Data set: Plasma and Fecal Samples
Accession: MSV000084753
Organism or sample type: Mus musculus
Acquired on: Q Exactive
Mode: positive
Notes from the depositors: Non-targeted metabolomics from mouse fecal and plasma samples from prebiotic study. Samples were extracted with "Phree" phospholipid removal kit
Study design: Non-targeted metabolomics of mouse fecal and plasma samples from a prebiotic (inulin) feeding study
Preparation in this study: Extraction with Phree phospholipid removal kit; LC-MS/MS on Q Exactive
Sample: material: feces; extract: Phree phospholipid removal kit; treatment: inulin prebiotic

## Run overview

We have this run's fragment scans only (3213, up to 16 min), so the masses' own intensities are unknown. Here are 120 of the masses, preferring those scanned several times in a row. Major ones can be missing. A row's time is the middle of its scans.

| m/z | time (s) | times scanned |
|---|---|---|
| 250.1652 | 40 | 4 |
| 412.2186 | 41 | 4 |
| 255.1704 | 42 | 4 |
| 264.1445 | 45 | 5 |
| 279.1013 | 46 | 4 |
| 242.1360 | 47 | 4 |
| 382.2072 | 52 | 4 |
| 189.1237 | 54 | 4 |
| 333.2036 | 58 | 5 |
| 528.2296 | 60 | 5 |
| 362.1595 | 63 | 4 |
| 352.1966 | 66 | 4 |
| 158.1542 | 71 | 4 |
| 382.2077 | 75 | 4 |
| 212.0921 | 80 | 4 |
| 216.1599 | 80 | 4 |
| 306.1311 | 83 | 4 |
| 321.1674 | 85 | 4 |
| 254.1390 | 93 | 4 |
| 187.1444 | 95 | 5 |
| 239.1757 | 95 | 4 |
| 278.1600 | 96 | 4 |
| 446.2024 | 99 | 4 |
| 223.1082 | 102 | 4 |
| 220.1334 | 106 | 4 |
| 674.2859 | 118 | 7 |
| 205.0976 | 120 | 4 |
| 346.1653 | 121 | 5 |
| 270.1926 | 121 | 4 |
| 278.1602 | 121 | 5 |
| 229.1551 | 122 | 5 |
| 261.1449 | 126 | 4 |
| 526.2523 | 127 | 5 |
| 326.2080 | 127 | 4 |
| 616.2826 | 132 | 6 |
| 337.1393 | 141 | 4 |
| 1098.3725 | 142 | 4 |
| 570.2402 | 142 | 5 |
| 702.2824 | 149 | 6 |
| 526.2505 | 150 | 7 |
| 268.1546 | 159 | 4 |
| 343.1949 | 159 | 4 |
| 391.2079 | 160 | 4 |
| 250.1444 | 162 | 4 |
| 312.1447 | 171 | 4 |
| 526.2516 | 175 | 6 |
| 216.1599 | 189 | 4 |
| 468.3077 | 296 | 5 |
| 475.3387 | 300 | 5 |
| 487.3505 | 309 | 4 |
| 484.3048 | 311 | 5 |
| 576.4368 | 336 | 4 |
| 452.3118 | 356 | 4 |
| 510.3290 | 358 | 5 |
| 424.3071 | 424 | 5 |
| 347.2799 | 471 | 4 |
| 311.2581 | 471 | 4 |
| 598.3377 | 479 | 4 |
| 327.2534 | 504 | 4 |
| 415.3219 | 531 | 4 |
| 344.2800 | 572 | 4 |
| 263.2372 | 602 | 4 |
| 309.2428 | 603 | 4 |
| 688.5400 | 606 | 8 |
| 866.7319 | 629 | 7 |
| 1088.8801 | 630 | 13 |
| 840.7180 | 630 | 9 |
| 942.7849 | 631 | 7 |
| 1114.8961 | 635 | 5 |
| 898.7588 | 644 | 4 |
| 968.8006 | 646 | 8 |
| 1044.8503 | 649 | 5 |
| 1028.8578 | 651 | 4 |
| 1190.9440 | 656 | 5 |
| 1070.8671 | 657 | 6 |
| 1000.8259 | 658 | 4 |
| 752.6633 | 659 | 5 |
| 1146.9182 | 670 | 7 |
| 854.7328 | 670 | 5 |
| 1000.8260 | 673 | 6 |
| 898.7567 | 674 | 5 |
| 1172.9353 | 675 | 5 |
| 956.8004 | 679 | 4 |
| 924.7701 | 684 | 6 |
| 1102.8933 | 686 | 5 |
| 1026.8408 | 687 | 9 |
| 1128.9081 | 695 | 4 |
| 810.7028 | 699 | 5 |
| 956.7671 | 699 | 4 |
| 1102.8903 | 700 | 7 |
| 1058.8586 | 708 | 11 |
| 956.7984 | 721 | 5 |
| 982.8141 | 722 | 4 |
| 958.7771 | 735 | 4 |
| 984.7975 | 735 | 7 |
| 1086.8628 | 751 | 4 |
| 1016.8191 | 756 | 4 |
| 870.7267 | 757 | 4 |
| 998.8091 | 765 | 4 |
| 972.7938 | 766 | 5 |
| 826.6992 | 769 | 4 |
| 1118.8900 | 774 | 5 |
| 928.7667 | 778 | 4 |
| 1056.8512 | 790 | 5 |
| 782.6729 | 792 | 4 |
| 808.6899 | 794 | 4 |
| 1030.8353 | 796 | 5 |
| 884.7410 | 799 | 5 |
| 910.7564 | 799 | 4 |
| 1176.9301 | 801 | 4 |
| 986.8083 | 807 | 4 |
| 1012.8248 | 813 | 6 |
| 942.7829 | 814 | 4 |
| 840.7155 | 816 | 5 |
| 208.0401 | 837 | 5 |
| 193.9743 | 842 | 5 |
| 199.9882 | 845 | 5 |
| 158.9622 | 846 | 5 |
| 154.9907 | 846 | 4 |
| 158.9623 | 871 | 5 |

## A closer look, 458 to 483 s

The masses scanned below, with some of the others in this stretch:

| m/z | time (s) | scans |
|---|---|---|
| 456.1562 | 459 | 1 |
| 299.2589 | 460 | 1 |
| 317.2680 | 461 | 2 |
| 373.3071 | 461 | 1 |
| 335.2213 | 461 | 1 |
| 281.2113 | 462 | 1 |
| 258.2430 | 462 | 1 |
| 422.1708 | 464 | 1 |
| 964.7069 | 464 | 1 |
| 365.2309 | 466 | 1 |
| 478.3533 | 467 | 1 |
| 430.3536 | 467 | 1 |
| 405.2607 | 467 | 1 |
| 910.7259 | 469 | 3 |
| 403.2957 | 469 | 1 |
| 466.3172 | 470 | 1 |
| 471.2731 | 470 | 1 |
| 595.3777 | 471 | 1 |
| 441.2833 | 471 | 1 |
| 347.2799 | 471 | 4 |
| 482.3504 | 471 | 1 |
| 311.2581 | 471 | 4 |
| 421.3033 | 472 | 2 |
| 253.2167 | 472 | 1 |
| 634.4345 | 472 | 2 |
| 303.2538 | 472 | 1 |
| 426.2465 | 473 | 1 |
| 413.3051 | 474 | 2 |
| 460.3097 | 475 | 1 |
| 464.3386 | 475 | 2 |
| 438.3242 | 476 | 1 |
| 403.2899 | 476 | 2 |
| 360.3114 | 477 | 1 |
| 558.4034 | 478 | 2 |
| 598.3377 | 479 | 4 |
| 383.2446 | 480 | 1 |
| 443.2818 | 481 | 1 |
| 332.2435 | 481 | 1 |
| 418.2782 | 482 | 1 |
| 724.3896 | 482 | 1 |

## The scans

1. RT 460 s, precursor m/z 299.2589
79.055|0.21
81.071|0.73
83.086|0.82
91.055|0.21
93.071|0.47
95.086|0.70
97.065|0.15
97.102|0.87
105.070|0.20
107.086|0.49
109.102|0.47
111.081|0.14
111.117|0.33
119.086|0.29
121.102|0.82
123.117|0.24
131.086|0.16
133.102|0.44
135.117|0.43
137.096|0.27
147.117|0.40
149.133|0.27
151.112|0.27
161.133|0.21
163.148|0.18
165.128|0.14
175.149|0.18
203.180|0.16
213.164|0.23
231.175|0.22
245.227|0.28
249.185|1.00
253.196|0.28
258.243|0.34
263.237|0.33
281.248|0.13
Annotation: Composition C18H35O3+; not identified further.
Peak assignments:
- m/z 281.248 C18H33O2+ loss of H2O
- m/z 263.237 C18H31O+ loss of 2 H2O
- m/z 245.227 C18H29+ loss of 3 H2O
- m/z 203.180 C15H23+
- m/z 163.148 C12H19+
- m/z 161.133 C12H17+
- m/z 151.112 C10H15O+
- m/z 149.133 C11H17+
- m/z 147.117 C11H15+
- m/z 137.096 C9H13O+
- m/z 135.117 C10H15+
- m/z 133.102 C10H13+
- m/z 131.086 C10H11+
- m/z 123.117 C9H15+
- m/z 121.102 C9H13+
- m/z 119.086 C9H11+
- m/z 111.117 C8H15+
- m/z 111.081 C7H11O+
- m/z 109.102 C8H13+
- m/z 107.086 C8H11+
- m/z 105.070 C8H9+
- m/z 97.102 C7H13+
- m/z 97.065 C6H9O+
- m/z 95.086 C7H11+
- m/z 93.071 C7H9+
- m/z 91.055 C7H7+
- m/z 83.086 C6H11+
- m/z 81.071 C6H9+
- m/z 79.055 C6H7+

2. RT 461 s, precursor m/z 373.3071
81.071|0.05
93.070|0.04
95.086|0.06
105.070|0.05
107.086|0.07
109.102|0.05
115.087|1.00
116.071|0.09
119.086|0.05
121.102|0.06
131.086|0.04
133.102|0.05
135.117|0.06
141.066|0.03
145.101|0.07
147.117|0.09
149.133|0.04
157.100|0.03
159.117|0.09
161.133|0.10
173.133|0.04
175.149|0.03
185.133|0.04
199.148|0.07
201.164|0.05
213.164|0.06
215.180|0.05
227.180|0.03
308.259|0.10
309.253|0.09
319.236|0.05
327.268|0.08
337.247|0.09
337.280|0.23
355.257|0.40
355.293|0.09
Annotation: By mass alone: 161.133 C12H17+, 159.117 C12H15+, 147.117 C11H15+, 145.101 C11H13+, 135.117 C10H15+, 133.102 C10H13+, 121.102 C9H13+, 119.086 C9H11+, 116.071 C5H10NO2+, 115.087 C5H11N2O+, 107.086 C8H11+, 95.086 C7H11+, 81.071 C6H9+.

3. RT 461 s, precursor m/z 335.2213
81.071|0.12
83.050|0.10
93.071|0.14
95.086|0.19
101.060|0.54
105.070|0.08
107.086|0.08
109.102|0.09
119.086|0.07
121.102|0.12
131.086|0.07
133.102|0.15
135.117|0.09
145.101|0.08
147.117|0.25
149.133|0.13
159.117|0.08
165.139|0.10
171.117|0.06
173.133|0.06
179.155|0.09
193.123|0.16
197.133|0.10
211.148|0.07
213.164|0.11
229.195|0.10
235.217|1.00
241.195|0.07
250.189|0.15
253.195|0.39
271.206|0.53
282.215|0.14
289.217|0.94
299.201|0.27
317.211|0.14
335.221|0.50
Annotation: Ion C20H31O4+, likely [M+H]+ of C20H30O4; structure open.
Peak assignments:
- m/z 335.221 precursor
- m/z 317.211 C20H29O3+ loss of H2O
- m/z 299.201 C20H27O2+ loss of 2 H2O
- m/z 289.217 C19H29O2+ loss of CH2O2
- m/z 271.206 C19H27O+ loss of CH2O2 + H2O
- m/z 253.195 C19H25+
- m/z 241.195 C18H25+ loss of C2H6O4
- m/z 229.195 C17H25+
- m/z 213.164 C16H21+
- m/z 193.123 C12H17O2+
- m/z 173.133 C13H17+
- m/z 171.117 C13H15+
- m/z 159.117 C12H15+
- m/z 149.133 C11H17+
- m/z 147.117 C11H15+
- m/z 145.101 C11H13+
- m/z 135.117 C10H15+
- m/z 133.102 C10H13+
- m/z 131.086 C10H11+
- m/z 121.102 C9H13+
- m/z 119.086 C9H11+
- m/z 109.102 C8H13+
- m/z 107.086 C8H11+
- m/z 105.070 C8H9+
- m/z 101.060 C5H9O2+
- m/z 95.086 C7H11+
- m/z 93.071 C7H9+
- m/z 83.050 C5H7O+
- m/z 81.071 C6H9+
Chance of each structure for C20H30O4 [M+H]+:
- C=CC1(C)CC(O)C2(CCC3C(C)(C(=O)O)CCCC3(C)C2=O)C1: 0.32
- CC1(C(=O)O)CCCC2(C)C3CCC4CC3(CCC12)CC4C(=O)O: 0.12
- Agathic acid, C=C1CCC2C(C)(C(=O)O)CCCC2(C)C1CCC(C)=CC(=O)O: 0.10
- CC12CCC3C(CCC4C(C)(C(=O)O)CCCC34C)(C1)OC(=O)C2: 0.03
- something else: 0.43

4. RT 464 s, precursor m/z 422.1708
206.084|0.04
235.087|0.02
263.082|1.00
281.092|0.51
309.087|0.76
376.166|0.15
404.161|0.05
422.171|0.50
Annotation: Ion C23H24N3O5+, likely [M+H]+ of C23H23N3O5; structure open.
Peak assignments:
- m/z 422.171 precursor
- m/z 404.161 C23H22N3O4+ loss of H2O
- m/z 376.166 C22H22N3O3+ loss of CH2O2
- m/z 309.087 C17H13N2O4+
- m/z 281.092 C16H13N2O3+
- m/z 263.082 C16H11N2O2+
Chance of each structure for C23H23N3O5 [M+H]+:
- CC(C)CC(NC(=O)c1cc2c([nH]c3ccccc32)c(-c2ccc(CO)o2)n1)C(=O)O (in silico): 0.11
- CCC(C)C(NC(=O)c1cc2c([nH]c3ccccc32)c(-c2ccc(CO)o2)n1)C(=O)O (in silico): 0.08
- something else: 0.81

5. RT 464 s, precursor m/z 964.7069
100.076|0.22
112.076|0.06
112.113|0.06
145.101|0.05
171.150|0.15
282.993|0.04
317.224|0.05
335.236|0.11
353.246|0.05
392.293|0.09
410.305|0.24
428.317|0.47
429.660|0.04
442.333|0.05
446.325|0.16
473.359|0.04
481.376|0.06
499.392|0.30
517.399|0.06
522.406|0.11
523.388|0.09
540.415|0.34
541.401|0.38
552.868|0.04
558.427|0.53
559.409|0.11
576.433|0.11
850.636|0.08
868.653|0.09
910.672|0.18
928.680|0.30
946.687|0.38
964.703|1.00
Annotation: By mass alone: 145.101 C11H13+, 112.113 C7H14N+, 112.076 C6H10NO+, 100.076 C5H10NO+.

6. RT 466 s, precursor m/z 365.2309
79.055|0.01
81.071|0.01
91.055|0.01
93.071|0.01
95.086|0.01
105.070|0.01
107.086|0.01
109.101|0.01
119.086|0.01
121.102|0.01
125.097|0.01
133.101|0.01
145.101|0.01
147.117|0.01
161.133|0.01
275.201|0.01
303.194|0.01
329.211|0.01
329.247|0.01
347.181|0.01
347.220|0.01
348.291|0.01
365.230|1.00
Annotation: Best ion formula, uncertain: C19H34NaO5+. Another ion of the same compound would help confirm this.
Peak assignments:
- m/z 365.230 precursor
- m/z 347.220 C19H32NaO4+ loss of H2O
- m/z 303.194 C17H28NaO3+ loss of C2H6O2
- m/z 275.201 C18H27O2+
- m/z 161.133 C12H17+
- m/z 147.117 C11H15+
- m/z 145.101 C11H13+
- m/z 133.101 C10H13+
- m/z 125.097 C8H13O+
- m/z 121.102 C9H13+
- m/z 119.086 C9H11+
- m/z 109.101 C8H13+
- m/z 107.086 C8H11+
- m/z 105.070 C8H9+
- m/z 95.086 C7H11+
- m/z 93.071 C7H9+
- m/z 91.055 C7H7+
- m/z 81.071 C6H9+
- m/z 79.055 C6H7+

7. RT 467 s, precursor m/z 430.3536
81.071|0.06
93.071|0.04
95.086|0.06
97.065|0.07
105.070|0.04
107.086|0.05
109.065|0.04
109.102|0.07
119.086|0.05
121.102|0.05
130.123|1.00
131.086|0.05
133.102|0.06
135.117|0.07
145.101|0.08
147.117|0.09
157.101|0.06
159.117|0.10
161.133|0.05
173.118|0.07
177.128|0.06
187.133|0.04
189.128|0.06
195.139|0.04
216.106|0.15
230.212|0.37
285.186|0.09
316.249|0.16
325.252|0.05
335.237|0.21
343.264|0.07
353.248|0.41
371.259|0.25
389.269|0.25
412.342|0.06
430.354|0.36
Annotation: Best ion formula, uncertain: C24H48NO5+.
Peak assignments:
- m/z 430.354 precursor
- m/z 412.342 C24H46NO4+ loss of H2O
- m/z 316.249 C17H34NO4+
- m/z 230.212 C13H28NO2+
- m/z 189.128 C13H17O+
- m/z 187.133 C10H19O3+
- m/z 177.128 C12H17O+
- m/z 173.118 C9H17O3+
- m/z 161.133 C12H17+
- m/z 159.117 C12H15+
- m/z 157.101 C12H13+
- m/z 147.117 C11H15+
- m/z 145.101 C11H13+
- m/z 135.117 C10H15+
- m/z 133.102 C10H13+
- m/z 131.086 C10H11+
- m/z 130.123 C7H16NO+
- m/z 121.102 C9H13+
- m/z 119.086 C9H11+
- m/z 109.102 C8H13+
- m/z 109.065 C7H9O+
- m/z 107.086 C8H11+
- m/z 97.065 C6H9O+
- m/z 95.086 C7H11+
- m/z 93.071 C7H9+
- m/z 81.071 C6H9+

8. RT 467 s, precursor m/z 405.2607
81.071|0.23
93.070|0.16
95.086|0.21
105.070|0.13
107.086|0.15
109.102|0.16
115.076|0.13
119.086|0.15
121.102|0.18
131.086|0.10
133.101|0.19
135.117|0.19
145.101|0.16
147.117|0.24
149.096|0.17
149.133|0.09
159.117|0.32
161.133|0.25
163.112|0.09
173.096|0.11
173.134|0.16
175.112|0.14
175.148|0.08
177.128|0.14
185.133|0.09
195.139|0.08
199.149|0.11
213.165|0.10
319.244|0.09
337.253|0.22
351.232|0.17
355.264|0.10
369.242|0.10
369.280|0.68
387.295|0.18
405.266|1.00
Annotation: By mass alone: 173.134 C13H17+, 161.133 C12H17+, 159.117 C12H15+, 149.133 C11H17+, 147.117 C11H15+, 145.101 C11H13+, 135.117 C10H15+, 133.101 C10H13+, 131.086 C10H11+, 121.102 C9H13+, 119.086 C9H11+, 115.076 C6H11O2+, 109.102 C8H13+, 107.086 C8H11+, 105.070 C8H9+, 95.086 C7H11+, 93.070 C7H9+, 81.071 C6H9+.

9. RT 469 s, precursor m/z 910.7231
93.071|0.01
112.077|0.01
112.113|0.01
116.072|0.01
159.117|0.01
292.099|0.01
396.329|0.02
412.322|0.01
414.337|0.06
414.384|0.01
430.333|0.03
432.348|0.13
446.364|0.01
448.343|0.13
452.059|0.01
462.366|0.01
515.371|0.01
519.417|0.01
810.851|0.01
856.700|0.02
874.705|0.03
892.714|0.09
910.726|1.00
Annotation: Mass differences fit H2O to 892.714, 2 H2O to 874.705. By mass alone: 112.113 C7H14N+.

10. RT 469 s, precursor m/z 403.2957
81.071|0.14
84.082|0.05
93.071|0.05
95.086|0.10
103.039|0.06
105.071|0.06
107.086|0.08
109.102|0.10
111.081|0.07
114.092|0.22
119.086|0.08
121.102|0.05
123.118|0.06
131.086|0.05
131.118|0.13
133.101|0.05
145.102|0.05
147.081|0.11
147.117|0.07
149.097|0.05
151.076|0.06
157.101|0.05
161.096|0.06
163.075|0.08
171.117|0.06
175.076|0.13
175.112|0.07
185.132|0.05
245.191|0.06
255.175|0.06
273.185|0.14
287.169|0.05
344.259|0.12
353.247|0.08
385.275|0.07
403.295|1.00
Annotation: Best ion formula, uncertain: C24H39N2O3+. Another ion of the same compound would help confirm this.
Peak assignments:
- m/z 403.295 precursor
- m/z 344.259 C22H34NO2+ loss of C2H5NO
- m/z 273.185 C18H25O2+
- m/z 255.175 C18H23O+
- m/z 245.191 C17H25O+
- m/z 185.132 C14H17+
- m/z 175.112 C12H15O+
- m/z 175.076 C11H11O2+
- m/z 171.117 C13H15+
- m/z 163.075 C10H11O2+
- m/z 161.096 C11H13O+
- m/z 157.101 C12H13+
- m/z 151.076 C9H11O2+
- m/z 149.097 C10H13O+
- m/z 147.117 C11H15+
- m/z 147.081 C10H11O+
- m/z 145.102 C11H13+
- m/z 133.101 C10H13+
- m/z 131.118 C6H15N2O+
- m/z 131.086 C10H11+
- m/z 123.118 C9H15+
- m/z 121.102 C9H13+
- m/z 119.086 C9H11+
- m/z 114.092 C6H12NO+
- m/z 111.081 C7H11O+
- m/z 109.102 C8H13+
- m/z 107.086 C8H11+
- m/z 105.071 C8H9+
- m/z 103.039 C4H7O3+
- m/z 95.086 C7H11+
- m/z 93.071 C7H9+
- m/z 84.082 C5H10N+
- m/z 81.071 C6H9+

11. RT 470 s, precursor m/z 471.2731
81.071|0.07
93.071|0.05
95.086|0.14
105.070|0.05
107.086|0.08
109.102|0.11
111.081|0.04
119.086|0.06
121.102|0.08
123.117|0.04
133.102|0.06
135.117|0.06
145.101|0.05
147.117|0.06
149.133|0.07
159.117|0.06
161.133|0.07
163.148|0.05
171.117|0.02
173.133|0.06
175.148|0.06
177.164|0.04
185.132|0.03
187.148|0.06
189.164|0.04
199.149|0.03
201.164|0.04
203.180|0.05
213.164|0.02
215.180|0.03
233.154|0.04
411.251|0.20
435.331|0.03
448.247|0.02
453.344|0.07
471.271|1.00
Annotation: Best ion formula, uncertain: C26H40NaO6+.
Peak assignments:
- m/z 471.271 precursor
- m/z 411.251 C24H36NaO4+ loss of C2H4O2
- m/z 233.154 C15H21O2+
- m/z 215.180 C16H23+
- m/z 213.164 C16H21+
- m/z 203.180 C15H23+
- m/z 201.164 C15H21+
- m/z 199.149 C15H19+
- m/z 189.164 C14H21+
- m/z 187.148 C14H19+
- m/z 185.132 C14H17+
- m/z 177.164 C13H21+
- m/z 175.148 C13H19+
- m/z 173.133 C13H17+
- m/z 171.117 C13H15+
- m/z 163.148 C12H19+
- m/z 161.133 C12H17+
- m/z 159.117 C12H15+
- m/z 149.133 C11H17+
- m/z 147.117 C11H15+
- m/z 145.101 C11H13+
- m/z 135.117 C10H15+
- m/z 133.102 C10H13+
- m/z 123.117 C9H15+
- m/z 121.102 C9H13+
- m/z 119.086 C9H11+
- m/z 111.081 C7H11O+
- m/z 109.102 C8H13+
- m/z 107.086 C8H11+
- m/z 105.070 C8H9+
- m/z 95.086 C7H11+
- m/z 93.071 C7H9+
- m/z 81.071 C6H9+

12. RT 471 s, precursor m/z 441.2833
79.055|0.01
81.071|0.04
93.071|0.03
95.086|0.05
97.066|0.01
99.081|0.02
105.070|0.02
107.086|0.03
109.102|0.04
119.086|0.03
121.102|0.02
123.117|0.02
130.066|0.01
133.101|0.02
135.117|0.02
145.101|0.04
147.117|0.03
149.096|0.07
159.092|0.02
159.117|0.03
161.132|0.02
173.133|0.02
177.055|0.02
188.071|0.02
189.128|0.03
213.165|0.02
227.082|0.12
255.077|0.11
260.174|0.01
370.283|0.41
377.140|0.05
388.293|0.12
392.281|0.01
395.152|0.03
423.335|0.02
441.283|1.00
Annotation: By mass alone: 161.132 C12H17+, 159.117 C12H15+, 159.092 C10H11N2+, 149.096 C10H13O+, 147.117 C11H15+, 145.101 C11H13+, 133.101 C10H13+, 123.117 C9H15+, 121.102 C9H13+, 119.086 C9H11+, 109.102 C8H13+, 107.086 C8H11+, 105.070 C8H9+, 95.086 C7H11+, 93.071 C7H9+, 81.071 C6H9+.

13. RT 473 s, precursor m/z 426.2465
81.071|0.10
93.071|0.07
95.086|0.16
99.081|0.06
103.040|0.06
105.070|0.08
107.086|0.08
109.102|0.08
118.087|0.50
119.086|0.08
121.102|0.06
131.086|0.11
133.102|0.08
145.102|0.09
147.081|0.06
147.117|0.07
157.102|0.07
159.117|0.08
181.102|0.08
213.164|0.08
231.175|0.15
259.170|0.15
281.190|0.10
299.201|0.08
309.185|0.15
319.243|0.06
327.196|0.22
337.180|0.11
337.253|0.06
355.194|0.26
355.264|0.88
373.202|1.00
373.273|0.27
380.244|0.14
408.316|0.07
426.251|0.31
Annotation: By mass alone: 159.117 C12H15+, 157.102 C12H13+, 147.117 C11H15+, 145.102 C11H13+, 133.102 C10H13+, 131.086 C10H11+, 121.102 C9H13+, 119.086 C9H11+, 118.087 C5H12NO2+, 109.102 C8H13+, 107.086 C8H11+, 105.070 C8H9+, 103.040 C4H7O3+, 99.081 C6H11O+, 95.086 C7H11+, 93.071 C7H9+, 81.071 C6H9+.

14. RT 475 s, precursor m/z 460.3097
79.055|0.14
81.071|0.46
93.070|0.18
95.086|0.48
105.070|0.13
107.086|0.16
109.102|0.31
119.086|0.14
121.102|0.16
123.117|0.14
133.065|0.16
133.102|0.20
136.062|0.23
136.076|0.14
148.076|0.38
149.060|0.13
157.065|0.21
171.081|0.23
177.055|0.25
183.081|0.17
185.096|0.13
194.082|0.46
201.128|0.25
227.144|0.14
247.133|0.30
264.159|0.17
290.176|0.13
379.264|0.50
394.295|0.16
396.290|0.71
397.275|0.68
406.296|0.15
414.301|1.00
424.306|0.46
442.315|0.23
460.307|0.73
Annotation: By mass alone: 133.102 C10H13+, 123.117 C9H15+, 121.102 C9H13+, 119.086 C9H11+, 109.102 C8H13+, 107.086 C8H11+, 105.070 C8H9+, 95.086 C7H11+, 93.070 C7H9+, 81.071 C6H9+, 79.055 C6H7+.

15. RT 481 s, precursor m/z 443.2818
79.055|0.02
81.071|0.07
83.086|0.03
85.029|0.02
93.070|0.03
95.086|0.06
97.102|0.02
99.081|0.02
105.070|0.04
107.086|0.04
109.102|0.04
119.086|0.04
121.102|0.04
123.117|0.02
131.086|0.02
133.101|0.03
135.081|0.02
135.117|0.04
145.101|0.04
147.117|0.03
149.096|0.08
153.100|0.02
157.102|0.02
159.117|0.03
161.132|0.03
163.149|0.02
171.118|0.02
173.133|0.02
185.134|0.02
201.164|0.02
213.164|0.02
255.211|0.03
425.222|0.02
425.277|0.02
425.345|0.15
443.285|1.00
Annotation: By mass alone: 173.133 C13H17+, 171.118 C13H15+, 163.149 C12H19+, 159.117 C12H15+, 157.102 C12H13+, 149.096 C10H13O+, 147.117 C11H15+, 145.101 C11H13+, 135.117 C10H15+, 135.081 C9H11O+, 133.101 C10H13+, 131.086 C10H11+, 123.117 C9H15+, 121.102 C9H13+, 119.086 C9H11+, 109.102 C8H13+, 107.086 C8H11+, 105.070 C8H9+, 99.081 C6H11O+, 97.102 C7H13+, 95.086 C7H11+, 93.070 C7H9+, 85.029 C4H5O2+, 83.086 C6H11+, 81.071 C6H9+, 79.055 C6H7+.

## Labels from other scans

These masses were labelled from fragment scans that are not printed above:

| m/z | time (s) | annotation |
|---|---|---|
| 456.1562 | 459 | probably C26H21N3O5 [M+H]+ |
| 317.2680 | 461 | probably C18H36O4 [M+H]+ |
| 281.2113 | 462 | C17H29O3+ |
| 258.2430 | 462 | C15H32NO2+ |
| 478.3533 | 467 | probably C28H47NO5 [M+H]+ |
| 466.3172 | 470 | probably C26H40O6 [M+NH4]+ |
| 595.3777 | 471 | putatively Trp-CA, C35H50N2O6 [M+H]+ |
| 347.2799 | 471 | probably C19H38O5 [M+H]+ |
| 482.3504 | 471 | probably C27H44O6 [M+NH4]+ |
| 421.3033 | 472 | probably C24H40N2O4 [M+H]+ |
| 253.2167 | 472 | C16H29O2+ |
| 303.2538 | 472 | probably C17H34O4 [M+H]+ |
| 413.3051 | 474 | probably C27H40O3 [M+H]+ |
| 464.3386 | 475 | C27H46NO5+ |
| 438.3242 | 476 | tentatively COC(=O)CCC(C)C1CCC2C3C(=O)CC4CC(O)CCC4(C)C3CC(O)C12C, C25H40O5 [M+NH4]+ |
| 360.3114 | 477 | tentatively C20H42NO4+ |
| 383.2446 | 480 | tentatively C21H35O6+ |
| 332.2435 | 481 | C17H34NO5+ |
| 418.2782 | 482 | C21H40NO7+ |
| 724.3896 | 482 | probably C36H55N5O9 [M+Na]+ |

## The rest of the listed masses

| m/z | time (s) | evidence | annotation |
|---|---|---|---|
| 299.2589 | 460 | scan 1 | C18H35O3+ |
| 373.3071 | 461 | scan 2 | unlabelled |
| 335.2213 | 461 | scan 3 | probably C20H30O4 [M+H]+ |
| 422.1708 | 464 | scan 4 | probably C23H23N3O5 [M+H]+ |
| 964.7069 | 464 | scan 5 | unlabelled |
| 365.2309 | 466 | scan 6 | tentatively C19H34NaO5+ |
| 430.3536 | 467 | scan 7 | tentatively C24H48NO5+ |
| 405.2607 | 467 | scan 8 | unlabelled |
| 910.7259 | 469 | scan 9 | unlabelled |
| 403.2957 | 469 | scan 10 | tentatively C24H39N2O3+ |
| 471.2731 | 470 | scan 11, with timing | probably [M+Na]+ of the molecule that gives 466.3172 (C26H40O6) |
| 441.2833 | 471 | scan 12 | unlabelled |
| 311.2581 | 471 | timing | probably [M+H-2H2O]+ of the molecule that gives 347.2799 (C19H38O5) |
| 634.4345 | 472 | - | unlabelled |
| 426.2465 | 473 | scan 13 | unlabelled |
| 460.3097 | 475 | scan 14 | unlabelled |
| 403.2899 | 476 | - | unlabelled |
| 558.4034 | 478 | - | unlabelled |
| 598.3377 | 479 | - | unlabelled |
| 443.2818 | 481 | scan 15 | unlabelled |

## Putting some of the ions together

- At 470 s, 2 masses probably come from one molecule, C26H40O6: 466.3172 [M+NH4]+ and 471.2731 [M+Na]+.
- At 471 s, 2 masses probably come from one molecule, C19H38O5: 347.2799 [M+H]+ and 311.2581 [M+H-2H2O]+.